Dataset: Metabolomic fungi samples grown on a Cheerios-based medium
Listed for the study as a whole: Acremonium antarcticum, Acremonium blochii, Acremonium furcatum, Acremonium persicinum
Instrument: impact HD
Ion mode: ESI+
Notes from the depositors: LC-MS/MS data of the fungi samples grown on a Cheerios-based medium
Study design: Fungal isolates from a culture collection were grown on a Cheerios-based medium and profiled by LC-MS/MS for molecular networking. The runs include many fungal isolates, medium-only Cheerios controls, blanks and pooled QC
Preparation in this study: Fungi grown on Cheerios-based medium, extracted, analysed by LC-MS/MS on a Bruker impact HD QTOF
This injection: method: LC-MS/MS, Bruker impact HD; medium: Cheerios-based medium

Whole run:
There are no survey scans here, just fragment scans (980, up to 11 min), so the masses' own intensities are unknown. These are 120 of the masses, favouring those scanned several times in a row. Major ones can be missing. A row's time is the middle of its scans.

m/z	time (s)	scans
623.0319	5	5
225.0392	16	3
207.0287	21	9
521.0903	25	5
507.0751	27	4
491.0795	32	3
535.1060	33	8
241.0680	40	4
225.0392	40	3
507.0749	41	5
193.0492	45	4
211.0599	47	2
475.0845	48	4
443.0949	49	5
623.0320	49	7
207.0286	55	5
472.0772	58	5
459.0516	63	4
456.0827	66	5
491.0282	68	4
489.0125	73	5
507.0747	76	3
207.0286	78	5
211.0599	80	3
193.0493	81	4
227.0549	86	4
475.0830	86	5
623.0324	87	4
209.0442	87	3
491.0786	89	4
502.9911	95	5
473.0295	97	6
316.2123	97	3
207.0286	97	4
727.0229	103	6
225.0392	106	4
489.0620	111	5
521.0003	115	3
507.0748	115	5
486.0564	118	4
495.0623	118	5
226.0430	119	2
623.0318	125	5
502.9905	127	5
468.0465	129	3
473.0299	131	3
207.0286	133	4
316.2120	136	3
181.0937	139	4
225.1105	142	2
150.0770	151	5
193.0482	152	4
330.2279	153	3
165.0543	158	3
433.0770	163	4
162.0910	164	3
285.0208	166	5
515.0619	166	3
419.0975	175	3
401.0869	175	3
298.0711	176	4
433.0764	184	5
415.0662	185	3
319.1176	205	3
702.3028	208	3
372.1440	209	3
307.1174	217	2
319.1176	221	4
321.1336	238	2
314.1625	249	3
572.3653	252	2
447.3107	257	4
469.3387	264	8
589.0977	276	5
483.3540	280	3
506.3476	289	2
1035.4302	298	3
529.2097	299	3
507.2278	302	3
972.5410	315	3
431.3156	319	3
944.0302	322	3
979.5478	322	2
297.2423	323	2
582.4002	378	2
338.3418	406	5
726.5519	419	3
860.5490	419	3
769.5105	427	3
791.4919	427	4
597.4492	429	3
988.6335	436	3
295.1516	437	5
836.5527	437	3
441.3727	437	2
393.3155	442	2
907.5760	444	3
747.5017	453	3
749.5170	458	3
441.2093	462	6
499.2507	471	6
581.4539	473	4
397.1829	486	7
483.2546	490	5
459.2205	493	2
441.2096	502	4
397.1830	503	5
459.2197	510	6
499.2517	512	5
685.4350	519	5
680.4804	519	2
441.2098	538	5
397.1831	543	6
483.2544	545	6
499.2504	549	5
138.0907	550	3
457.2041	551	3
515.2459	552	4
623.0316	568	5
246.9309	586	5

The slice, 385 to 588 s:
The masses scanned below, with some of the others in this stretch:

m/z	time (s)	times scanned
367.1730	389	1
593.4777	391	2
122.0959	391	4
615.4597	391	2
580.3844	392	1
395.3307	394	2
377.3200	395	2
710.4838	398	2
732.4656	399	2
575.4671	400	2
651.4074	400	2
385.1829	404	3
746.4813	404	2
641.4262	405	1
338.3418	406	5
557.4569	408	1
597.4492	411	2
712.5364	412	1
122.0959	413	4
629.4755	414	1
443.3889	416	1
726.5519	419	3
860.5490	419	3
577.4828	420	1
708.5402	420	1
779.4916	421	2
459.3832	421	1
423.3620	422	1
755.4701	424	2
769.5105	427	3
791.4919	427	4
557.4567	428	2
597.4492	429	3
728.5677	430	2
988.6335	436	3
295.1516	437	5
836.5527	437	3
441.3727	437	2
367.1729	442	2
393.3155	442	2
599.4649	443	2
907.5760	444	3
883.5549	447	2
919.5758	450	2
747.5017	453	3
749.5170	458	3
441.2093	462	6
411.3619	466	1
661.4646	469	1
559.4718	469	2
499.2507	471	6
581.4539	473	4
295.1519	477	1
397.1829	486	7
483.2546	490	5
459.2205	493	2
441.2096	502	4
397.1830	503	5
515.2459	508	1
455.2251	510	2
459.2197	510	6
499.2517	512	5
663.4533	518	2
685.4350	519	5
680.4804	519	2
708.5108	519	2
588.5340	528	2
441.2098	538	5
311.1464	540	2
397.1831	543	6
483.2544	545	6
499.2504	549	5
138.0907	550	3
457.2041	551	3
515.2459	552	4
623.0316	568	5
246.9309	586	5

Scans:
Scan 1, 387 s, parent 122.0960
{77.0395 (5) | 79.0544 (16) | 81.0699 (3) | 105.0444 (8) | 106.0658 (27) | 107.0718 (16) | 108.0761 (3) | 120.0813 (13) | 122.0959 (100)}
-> Ion formula probably C8H12N+. A better scan would help confirm this. Confidence 0.55.
Chance of each structure for C8H11N [M+H]+:
2,4,6-Trimethylpyridine, Cc1cc(C)nc(C)c1 17%
other 83%
Peak formulas, by exact mass:
122.0959 = C8H12N+ (precursor)
107.0718 = C7H9N+•
106.0658 = C7H8N+ (loss of CH4)
81.0699 = C6H9+ (loss of C2H3N)
79.0544 = C6H7+ (loss of C2H5N)

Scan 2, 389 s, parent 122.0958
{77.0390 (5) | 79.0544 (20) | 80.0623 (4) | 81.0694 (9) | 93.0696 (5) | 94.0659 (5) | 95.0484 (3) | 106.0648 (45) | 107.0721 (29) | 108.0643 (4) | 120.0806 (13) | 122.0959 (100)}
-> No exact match. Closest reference: 3,5-Dimethylpyridine, Cc1cncc(C)c1 ([M+H]+ 108.0808), shifted by +14.0157 (+CH2). (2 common, 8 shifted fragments) So [M+H]+ of C8H11N. Probably one more CH2 (methylated form or homolog); the site is not known. Treat the relationship as a lead only.
Peak formulas, by exact mass:
122.0959 = C8H12N+ (precursor)
107.0721 = C7H9N+•
106.0648 = C7H8N+ (loss of CH4)
93.0696 = C7H9+ (loss of CH3N)
81.0694 = C6H9+ (loss of C2H3N)
79.0544 = C6H7+ (loss of C2H5N)
77.0390 = C6H5+ (loss of C2H7N)

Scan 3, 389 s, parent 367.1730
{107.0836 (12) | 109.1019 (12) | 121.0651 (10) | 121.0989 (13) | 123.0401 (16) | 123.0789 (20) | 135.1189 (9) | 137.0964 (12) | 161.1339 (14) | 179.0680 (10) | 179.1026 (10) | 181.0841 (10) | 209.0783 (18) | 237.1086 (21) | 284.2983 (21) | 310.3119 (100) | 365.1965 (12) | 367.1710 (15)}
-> Ion formula probably C17H28NaO7+. This spectrum alone may not be enough to confirm it.

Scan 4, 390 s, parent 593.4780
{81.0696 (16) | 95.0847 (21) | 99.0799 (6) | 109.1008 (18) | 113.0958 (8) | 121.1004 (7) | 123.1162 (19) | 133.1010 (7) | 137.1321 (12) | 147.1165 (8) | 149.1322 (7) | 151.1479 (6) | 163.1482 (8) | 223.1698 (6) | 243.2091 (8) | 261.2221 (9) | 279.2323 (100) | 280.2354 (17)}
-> Ion formula C36H65O6+; adduct and structure open.

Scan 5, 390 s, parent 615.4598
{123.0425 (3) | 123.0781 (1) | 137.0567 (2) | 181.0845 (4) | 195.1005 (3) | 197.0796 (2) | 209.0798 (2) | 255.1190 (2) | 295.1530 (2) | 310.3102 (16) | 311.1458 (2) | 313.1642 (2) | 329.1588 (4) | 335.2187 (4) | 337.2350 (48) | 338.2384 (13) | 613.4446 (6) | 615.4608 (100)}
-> Ion formula probably C36H64NaO6+. A better scan would help confirm this. Confidence 0.75.
Peak formulas, by exact mass:
615.4608 = C36H64NaO6+ (precursor)
337.2350 = C18H34NaO4+
335.2187 = C18H32NaO4+
313.1642 = C16H25O6+
195.1005 = C11H15O3+
181.0845 = C10H13O3+
137.0567 = C6H10NaO2+

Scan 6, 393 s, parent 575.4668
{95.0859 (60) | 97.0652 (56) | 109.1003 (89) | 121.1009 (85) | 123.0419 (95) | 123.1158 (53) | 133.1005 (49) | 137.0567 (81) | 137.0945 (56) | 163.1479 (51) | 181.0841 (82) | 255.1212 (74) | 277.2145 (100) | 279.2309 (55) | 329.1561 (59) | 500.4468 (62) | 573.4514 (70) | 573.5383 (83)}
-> Ion formula probably C36H63O5+.

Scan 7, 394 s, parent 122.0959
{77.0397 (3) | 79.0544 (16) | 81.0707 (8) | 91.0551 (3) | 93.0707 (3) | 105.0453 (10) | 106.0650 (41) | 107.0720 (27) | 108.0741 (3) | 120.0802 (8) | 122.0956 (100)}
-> C8H12N+; most likely C8H11N as [M+H]+. No structure assigned. Confidence 0.89.
Chance of each structure for C8H11N [M+H]+:
2,4,6-Trimethylpyridine, Cc1cc(C)nc(C)c1 21%
3,5-Xylidine, Cc1cc(C)cc(N)c1 4%
2,3-Xylidine, Cc1cccc(N)c1C 3%
2,4-Dimethylaniline, Cc1ccc(N)c(C)c1 3%
other 69%
Peak formulas, by exact mass:
122.0956 = C8H12N+ (precursor)
107.0720 = C7H9N+•
106.0650 = C7H8N+ (loss of CH4)
79.0544 = C6H7+ (loss of C2H5N)

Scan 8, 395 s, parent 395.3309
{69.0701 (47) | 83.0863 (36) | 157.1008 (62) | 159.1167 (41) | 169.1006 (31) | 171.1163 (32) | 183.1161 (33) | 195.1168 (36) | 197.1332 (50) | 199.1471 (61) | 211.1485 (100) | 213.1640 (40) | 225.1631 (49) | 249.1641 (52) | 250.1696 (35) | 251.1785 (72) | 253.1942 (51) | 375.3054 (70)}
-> Ion formula C28H43O+; adduct and structure open. Confidence 1.00. Class: Steroids and steroid derivatives.
Chance of each structure:
Cerevisterol, CC(C)C(C)C=CC(C)C1CCC2C3=CC(O)C4(O)CC(O)CCC4(C)C3CCC21C as [M+H-2H2O]+ 16%
ergosta-5,7,22,24(28)-tetraen-3beta-ol, C=C(C=CC(C)C1CCC2C3=CC=C4CC(O)CCC4(C)C3CCC21C)C(C)C as [M+H]+ 14%
2beta,3beta,12alpha-trihydroxyergosta-7,22-diene, CC(C)C(C)C=CC(C)C1CCC2C3=CCC4CC(O)C(O)CC4(C)C3CC(O)C21C as [M+H-2H2O]+ 6%
other 64%
Peak formulas, by exact mass:
253.1942 = C19H25+
251.1785 = C19H23+
225.1631 = C17H21+
213.1640 = C16H21+
211.1485 = C16H19+
199.1471 = C15H19+
195.1168 = C15H15+
183.1161 = C14H15+
171.1163 = C13H15+
169.1006 = C13H13+
159.1167 = C12H15+
157.1008 = C12H13+
69.0701 = C5H9+

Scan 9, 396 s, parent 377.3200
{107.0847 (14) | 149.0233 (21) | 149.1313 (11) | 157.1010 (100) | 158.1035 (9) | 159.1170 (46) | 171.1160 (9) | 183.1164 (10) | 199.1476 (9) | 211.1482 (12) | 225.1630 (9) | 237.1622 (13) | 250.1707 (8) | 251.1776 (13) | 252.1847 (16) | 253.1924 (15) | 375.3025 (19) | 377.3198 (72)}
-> Ion formula probably C28H41+. Confidence 0.75.
Peak formulas, by exact mass:
377.3198 = C28H41+ (precursor)
237.1622 = C18H21+
225.1630 = C17H21+
211.1482 = C16H19+
199.1476 = C15H19+
183.1164 = C14H15+
171.1160 = C13H15+
159.1170 = C12H15+
157.1010 = C12H13+
149.1313 = C11H17+
107.0847 = C8H11+

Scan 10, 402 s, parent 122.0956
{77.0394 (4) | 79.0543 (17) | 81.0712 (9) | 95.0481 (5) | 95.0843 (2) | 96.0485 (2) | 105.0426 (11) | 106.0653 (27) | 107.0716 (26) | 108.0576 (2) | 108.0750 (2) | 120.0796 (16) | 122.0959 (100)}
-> By mass alone: 106.0653 C7H8N+, 79.0543 C6H7+.

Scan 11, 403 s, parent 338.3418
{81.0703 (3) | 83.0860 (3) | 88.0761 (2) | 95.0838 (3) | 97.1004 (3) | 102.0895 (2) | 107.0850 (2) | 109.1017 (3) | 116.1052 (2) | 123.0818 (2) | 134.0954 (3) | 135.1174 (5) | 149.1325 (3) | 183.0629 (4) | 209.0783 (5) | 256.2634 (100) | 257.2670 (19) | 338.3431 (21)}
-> C22H44NO+; most likely C22H43NO as [M+H]+. No structure assigned. Confidence 0.82. Class: Fatty Acyls.
Chance of each structure for C22H43NO [M+H]+:
N-cyclohexylhexadecanamide, CCCCCCCCCCCCCCCC(=O)NC1CCCCC1 41%
other 59%
Peak formulas, by exact mass:
338.3431 = C22H44NO+ (precursor)
256.2634 = C16H34NO+ (loss of C6H10)
135.1174 = C10H15+

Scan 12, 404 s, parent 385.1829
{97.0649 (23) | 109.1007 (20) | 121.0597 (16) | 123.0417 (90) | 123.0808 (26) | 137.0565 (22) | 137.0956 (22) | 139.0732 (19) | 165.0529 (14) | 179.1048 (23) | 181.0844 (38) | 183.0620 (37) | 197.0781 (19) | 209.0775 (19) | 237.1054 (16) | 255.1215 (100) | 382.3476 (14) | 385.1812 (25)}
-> By mass alone: 137.0956 C9H13O+, 109.1007 C8H13+, 97.0649 C6H9O+.

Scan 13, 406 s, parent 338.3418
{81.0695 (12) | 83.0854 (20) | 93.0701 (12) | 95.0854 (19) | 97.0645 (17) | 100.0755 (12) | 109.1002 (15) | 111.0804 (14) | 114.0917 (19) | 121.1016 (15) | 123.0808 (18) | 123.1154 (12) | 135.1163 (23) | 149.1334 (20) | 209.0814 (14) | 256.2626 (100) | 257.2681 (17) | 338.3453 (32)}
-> C22H44NO+; most likely C22H43NO as [M+H]+. No structure assigned. Confidence 0.92.
Peak formulas, by exact mass:
256.2626 = C16H34NO+ (loss of C6H10)
135.1163 = C10H15+
123.0808 = C8H11O+
121.1016 = C9H13+
114.0917 = C6H12NO+
111.0804 = C7H11O+
109.1002 = C8H13+
100.0755 = C5H10NO+
97.0645 = C6H9O+
95.0854 = C7H11+
93.0701 = C7H9+
83.0854 = C6H11+
81.0695 = C6H9+

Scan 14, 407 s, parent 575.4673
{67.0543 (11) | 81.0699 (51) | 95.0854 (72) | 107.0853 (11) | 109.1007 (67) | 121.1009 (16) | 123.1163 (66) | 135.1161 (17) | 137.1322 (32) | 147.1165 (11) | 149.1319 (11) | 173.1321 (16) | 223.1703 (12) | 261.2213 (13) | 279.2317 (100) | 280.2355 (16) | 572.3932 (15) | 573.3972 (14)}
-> Ion formula probably C36H63O5+. Confidence 0.52.
Peak formulas, by exact mass:
279.2317 = C18H31O2+
261.2213 = C18H29O+
173.1321 = C13H17+
149.1319 = C11H17+
147.1165 = C11H15+
137.1322 = C10H17+
135.1161 = C10H15+
123.1163 = C9H15+
121.1009 = C9H13+
109.1007 = C8H13+
107.0853 = C8H11+
95.0854 = C7H11+
81.0699 = C6H9+
67.0543 = C5H7+

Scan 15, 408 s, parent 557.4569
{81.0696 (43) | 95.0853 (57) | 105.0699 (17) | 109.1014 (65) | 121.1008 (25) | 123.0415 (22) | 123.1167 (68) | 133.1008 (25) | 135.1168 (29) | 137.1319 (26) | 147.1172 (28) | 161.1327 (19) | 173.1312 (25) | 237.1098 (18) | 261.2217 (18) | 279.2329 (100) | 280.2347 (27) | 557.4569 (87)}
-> Ion formula C36H61O4+; adduct and structure open. Confidence 1.00. Class: Fatty Acyls.
Peak formulas, by exact mass:
557.4569 = C36H61O4+ (precursor)
173.1312 = C13H17+
161.1327 = C12H17+
147.1172 = C11H15+
137.1319 = C10H17+
135.1168 = C10H15+
133.1008 = C10H13+
123.1167 = C9H15+
121.1008 = C9H13+
109.1014 = C8H13+
105.0699 = C8H9+
95.0853 = C7H11+
81.0696 = C6H9+

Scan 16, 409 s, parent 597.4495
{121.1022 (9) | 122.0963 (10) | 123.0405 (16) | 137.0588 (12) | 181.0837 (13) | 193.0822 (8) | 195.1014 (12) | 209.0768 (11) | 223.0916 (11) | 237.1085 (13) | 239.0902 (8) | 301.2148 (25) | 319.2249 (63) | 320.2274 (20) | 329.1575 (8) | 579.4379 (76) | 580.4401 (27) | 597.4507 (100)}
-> Ion formula probably C36H62NaO5+. Another ion of the same compound would help confirm this. Confidence 0.61.
Peak formulas, by exact mass:
597.4507 = C36H62NaO5+ (precursor)
579.4379 = C36H60NaO4+ (loss of H2O)
319.2249 = C20H31O3+
301.2148 = C20H29O2+
239.0902 = C12H15O5+
237.1085 = C11H18NaO4+
195.1014 = C11H15O3+
193.0822 = C9H14NaO3+
181.0837 = C8H14NaO3+
137.0588 = C8H9O2+
123.0405 = C5H8NaO2+

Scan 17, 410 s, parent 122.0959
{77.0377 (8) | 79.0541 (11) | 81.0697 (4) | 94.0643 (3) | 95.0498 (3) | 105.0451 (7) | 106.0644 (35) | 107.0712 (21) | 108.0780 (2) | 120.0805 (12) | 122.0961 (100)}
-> C8H12N+; most likely C8H11N as [M+H]+. No structure assigned. Confidence 0.89.
Chance of each structure for C8H11N [M+H]+:
2,4,6-Trimethylpyridine, Cc1cc(C)nc(C)c1 21%
3,5-Xylidine, Cc1cc(C)cc(N)c1 4%
2,3-Xylidine, Cc1cccc(N)c1C 3%
2,4-Dimethylaniline, Cc1ccc(N)c(C)c1 3%
other 69%
Peak formulas, by exact mass:
122.0961 = C8H12N+ (precursor)
106.0644 = C7H8N+ (loss of CH4)
94.0643 = C6H8N+ (loss of C2H4)
81.0697 = C6H9+ (loss of C2H3N)
79.0541 = C6H7+ (loss of C2H5N)
77.0377 = C6H5+ (loss of C2H7N)

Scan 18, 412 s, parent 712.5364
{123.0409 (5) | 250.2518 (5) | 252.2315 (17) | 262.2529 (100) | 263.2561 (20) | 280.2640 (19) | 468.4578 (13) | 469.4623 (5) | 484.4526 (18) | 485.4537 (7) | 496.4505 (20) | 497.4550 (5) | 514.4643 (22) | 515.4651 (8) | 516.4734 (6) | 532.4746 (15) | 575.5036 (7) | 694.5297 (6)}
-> Likely the lipid HexCer 34:3;O3 (C40H73NO9, [M+H]+).

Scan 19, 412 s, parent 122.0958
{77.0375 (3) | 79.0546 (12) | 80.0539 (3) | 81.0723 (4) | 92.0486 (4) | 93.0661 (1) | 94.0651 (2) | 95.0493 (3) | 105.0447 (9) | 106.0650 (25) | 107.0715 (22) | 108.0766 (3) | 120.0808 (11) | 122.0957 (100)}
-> Neutral losses: C2H7N to 77.0375. By mass alone: 120.0808 C8H10N+, 106.0650 C7H8N+, 94.0651 C6H8N+. Commonly read as 120.0808 (phenylalanine immonium), though other structures fit.

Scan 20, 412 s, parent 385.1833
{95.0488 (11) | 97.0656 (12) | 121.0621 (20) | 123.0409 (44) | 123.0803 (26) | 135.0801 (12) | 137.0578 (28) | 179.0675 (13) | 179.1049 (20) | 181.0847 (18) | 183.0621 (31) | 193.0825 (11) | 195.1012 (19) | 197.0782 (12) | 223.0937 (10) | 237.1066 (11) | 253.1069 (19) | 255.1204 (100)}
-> By mass alone: 135.0801 C9H11O+, 123.0803 C8H11O+, 95.0488 C6H7O+.

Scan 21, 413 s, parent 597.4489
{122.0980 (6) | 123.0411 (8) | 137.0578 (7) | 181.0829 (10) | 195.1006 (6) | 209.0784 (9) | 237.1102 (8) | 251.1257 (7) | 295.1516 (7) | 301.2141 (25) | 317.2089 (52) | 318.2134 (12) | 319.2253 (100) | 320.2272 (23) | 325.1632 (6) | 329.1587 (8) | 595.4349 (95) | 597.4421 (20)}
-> Ion formula probably C36H62NaO5+.

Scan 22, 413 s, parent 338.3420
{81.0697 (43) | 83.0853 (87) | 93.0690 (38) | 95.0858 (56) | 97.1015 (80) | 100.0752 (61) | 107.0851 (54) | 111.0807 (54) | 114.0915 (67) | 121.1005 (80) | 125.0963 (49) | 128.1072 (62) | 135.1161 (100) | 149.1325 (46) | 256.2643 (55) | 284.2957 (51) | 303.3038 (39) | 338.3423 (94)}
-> C22H44NO+; most likely C22H43NO as [M+H]+. No structure assigned. Confidence 0.94. Class: Fatty Acyls.
Peak formulas, by exact mass:
338.3423 = C22H44NO+ (precursor)
303.3038 = C22H39+ (loss of H2O + NH3)
149.1325 = C11H17+
135.1161 = C10H15+
128.1072 = C7H14NO+
125.0963 = C8H13O+
121.1005 = C9H13+
114.0915 = C6H12NO+
111.0807 = C7H11O+
107.0851 = C8H11+
100.0752 = C5H10NO+
97.1015 = C7H13+
95.0858 = C7H11+
93.0690 = C7H9+
83.0853 = C6H11+
81.0697 = C6H9+

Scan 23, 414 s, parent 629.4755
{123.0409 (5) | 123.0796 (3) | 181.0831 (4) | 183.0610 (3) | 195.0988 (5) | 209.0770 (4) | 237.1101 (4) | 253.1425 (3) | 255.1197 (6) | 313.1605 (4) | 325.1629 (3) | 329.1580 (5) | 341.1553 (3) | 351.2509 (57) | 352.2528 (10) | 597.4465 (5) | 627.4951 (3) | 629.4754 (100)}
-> Ion formula probably C37H66NaO6+. Confidence 0.55.
Peak formulas, by exact mass:
629.4754 = C37H66NaO6+ (precursor)
597.4465 = C36H62NaO5+ (loss of CH4O)
351.2509 = C21H35O4+
325.1629 = C17H25O6+
313.1605 = C14H26NaO6+
255.1197 = C11H20NaO5+
253.1425 = C14H21O4+
209.0770 = C9H14NaO4+
195.0988 = C9H16NaO3+
181.0831 = C8H14NaO3+
123.0796 = C8H11O+
123.0409 = C5H8NaO2+

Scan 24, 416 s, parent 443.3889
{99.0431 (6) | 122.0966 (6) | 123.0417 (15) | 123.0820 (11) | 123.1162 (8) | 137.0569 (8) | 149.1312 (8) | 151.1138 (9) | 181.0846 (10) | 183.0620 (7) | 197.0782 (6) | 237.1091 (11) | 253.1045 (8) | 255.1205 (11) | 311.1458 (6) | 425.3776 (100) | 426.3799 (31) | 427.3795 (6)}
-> Ion formula probably C30H51O2+. Confidence 0.83.
Peak formulas, by exact mass:
425.3776 = C30H49O+ (loss of H2O)
149.1312 = C11H17+
123.1162 = C9H15+
99.0431 = C5H7O2+

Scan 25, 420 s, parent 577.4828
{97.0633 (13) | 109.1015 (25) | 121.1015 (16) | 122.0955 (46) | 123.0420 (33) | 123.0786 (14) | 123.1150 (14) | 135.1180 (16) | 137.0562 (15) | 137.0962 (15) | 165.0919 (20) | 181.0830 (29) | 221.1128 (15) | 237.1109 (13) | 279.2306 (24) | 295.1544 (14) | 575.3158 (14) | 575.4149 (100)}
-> By mass alone: 137.0962 C9H13O+.

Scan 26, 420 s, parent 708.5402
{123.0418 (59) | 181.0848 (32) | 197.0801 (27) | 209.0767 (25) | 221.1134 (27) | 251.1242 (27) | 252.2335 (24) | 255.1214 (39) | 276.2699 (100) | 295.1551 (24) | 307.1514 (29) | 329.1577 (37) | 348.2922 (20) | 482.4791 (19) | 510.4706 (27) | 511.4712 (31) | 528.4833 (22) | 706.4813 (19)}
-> Ion formula C41H74NO8+; adduct and structure open. Another ion of the same compound would help confirm this.

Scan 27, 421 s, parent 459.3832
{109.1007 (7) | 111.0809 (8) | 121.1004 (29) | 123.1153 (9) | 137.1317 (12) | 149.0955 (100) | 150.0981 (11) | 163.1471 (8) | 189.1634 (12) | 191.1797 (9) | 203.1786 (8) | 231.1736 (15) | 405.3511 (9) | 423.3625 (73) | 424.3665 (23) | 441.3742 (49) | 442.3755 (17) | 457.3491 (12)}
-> C30H51O3+; most likely C30H50O3 as [M+H]+. No structure assigned.

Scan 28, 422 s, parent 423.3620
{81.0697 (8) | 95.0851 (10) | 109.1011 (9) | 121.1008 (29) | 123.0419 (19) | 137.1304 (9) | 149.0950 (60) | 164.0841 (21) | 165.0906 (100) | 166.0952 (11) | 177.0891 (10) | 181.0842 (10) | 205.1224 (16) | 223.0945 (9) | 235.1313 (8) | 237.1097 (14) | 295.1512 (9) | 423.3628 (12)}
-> Comes out with scan 27, and the two masses fit one molecule, C30H50O3, as [M+H]+ there and [M+H-2H2O]+ here. So this ion is probably C30H47O+.

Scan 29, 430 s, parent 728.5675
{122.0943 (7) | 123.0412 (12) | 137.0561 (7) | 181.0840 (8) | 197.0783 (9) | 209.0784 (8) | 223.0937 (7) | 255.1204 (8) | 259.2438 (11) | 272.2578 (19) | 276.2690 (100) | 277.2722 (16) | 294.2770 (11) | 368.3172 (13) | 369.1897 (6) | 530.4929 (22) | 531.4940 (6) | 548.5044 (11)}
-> Ion formula C41H78NO9+; adduct and structure open.

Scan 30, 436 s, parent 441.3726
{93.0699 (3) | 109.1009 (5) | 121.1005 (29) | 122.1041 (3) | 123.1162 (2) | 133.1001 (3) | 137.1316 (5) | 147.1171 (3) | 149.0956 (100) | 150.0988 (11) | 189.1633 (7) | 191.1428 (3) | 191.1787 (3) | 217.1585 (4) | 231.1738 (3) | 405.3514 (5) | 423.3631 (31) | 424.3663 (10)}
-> C30H49O2+; most likely C30H48O2 as [M+H]+. No structure assigned. Confidence 0.85. Class: Prenol lipids.
Peak formulas, by exact mass:
405.3514 = C30H45+ (loss of 2 H2O)
189.1633 = C14H21+
149.0956 = C10H13O+
137.1316 = C10H17+
121.1005 = C9H13+
109.1009 = C8H13+

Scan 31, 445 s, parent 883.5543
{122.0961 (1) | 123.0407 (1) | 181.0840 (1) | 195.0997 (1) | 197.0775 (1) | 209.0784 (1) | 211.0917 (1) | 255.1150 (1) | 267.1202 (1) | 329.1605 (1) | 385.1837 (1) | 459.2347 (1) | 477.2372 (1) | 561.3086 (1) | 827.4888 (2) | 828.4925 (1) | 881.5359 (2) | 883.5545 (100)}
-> Neutral losses: C4H8 to 827.4888. By mass alone: 122.0961 C8H12N+.

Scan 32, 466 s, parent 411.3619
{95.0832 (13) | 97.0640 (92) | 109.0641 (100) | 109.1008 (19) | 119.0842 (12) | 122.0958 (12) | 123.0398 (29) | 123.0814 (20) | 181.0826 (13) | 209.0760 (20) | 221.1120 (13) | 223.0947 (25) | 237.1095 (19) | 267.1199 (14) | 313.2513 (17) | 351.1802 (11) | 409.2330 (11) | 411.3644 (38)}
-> Ion formula probably C29H47O+. Confidence 0.81. Class: Steroids and steroid derivatives.
Chance of each structure for C29H46O [M+H]+:
Stigmasta-4,22-dien-3-one, CCC(C=CC(C)C1CCC2C3CCC4=CC(=O)CCC4(C)C3CCC12C)C(C)C 14%
CC=C(CCC(C)C1CCC2C3CCC4=CC(=O)CCC4(C)C3CCC12C)C(C)C 11%
CCC(=CCC(C)C)C(C)C1CCC2C3CCC4=CC(=O)CCC4(C)C3CCC12C 6%
C=C(CCC(C)C1CCC2C3CCC4=CC(=O)CCC4(C)C3CCC12C)C(C)(C)C 5%
C=C(CCC(C)C1CCC2C3CCC4=CC(=O)CCC4(C)C3CCC12C)C(C)CC 4%
other 60%
Peak formulas, by exact mass:
411.3644 = C29H47O+ (precursor)
313.2513 = C22H33O+ (loss of C7H14)
109.1008 = C8H13+
109.0641 = C7H9O+
97.0640 = C6H9O+

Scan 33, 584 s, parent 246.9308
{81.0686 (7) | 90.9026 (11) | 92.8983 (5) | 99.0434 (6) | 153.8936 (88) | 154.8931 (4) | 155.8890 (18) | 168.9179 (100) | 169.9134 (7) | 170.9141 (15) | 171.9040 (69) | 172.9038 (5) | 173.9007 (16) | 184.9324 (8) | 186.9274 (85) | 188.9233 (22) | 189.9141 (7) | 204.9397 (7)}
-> Likely inorganic or metal-containing ion. Confidence 0.80.

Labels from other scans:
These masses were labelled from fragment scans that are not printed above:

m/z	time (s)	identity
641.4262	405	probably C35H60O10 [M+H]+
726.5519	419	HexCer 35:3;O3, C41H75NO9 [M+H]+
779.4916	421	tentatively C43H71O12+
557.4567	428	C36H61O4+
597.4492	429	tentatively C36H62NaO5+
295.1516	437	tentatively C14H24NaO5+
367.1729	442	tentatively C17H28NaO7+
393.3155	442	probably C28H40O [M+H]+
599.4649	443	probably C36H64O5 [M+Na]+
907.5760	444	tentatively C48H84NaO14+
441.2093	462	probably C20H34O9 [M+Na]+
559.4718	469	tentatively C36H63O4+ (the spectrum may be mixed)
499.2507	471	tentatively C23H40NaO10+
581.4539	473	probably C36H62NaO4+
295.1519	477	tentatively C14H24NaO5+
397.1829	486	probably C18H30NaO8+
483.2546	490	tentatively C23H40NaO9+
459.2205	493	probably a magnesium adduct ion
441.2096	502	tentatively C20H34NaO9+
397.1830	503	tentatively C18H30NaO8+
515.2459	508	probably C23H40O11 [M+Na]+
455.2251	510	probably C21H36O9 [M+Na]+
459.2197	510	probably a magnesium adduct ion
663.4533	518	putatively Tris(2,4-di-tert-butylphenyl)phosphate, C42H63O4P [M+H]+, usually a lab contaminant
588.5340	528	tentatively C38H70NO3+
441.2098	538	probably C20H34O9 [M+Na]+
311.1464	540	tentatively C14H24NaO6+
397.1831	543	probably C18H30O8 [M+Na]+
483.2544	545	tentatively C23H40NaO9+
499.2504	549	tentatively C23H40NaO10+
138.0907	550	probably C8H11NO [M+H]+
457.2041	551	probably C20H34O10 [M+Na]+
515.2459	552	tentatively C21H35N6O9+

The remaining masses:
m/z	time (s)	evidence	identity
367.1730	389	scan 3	tentatively C17H28NaO7+
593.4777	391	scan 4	probably C36H65O6+
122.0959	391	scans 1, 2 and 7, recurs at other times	probably C8H11N [M+H]+ (perhaps background, or a peak's tail)
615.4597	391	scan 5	tentatively C36H64NaO6+
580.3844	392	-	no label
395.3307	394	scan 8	C28H43O+
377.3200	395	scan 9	tentatively C28H41+
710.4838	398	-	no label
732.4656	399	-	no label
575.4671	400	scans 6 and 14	tentatively C36H63O5+
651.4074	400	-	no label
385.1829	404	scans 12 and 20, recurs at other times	no label (perhaps background, or a peak's tail)
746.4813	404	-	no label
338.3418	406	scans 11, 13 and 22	probably C22H43NO [M+H]+
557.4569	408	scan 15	C36H61O4+
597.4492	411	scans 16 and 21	tentatively C36H62NaO5+
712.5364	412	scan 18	likely HexCer 34:3;O3, C40H73NO9 [M+H]+
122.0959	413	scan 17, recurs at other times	probably C8H11N [M+H]+ (perhaps background, or a peak's tail)
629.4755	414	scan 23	tentatively C37H66NaO6+
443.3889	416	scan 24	tentatively C30H51O2+
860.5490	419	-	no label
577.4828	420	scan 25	no label
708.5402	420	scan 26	probably C41H74NO8+
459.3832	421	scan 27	probably C30H50O3 [M+H]+
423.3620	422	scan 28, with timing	probably [M+H-2H2O]+ of the molecule that gives 459.3832 (C30H50O3)
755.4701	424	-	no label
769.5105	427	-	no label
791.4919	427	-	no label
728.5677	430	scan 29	probably C41H78NO9+
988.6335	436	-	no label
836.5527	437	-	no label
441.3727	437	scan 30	probably C30H48O2 [M+H]+
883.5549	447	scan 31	no label
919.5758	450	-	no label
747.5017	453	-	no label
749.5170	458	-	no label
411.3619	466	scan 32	tentatively C29H47O+
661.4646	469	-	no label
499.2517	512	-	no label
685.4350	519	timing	probably [M+Na]+ of the molecule that gives 663.4533 (putatively Tris(2,4-di-tert-butylphenyl)phosphate), usually a lab contaminant
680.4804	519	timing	probably [M+NH4]+ of the molecule that gives 663.4533 (putatively Tris(2,4-di-tert-butylphenyl)phosphate), usually a lab contaminant
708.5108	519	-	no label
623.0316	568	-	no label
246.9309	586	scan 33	probably an inorganic or metal-containing ion

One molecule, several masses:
- At 421 s, 2 masses probably come from one molecule, C30H50O3: 459.3832 [M+H]+ and 423.3620 [M+H-2H2O]+.
- At 518 s, 3 masses probably come from one molecule, putatively Tris(2,4-di-tert-butylphenyl)phosphate (C42H63O4P), usually a lab contaminant: 663.4533 [M+H]+, 685.4350 [M+Na]+ and 680.4804 [M+NH4]+.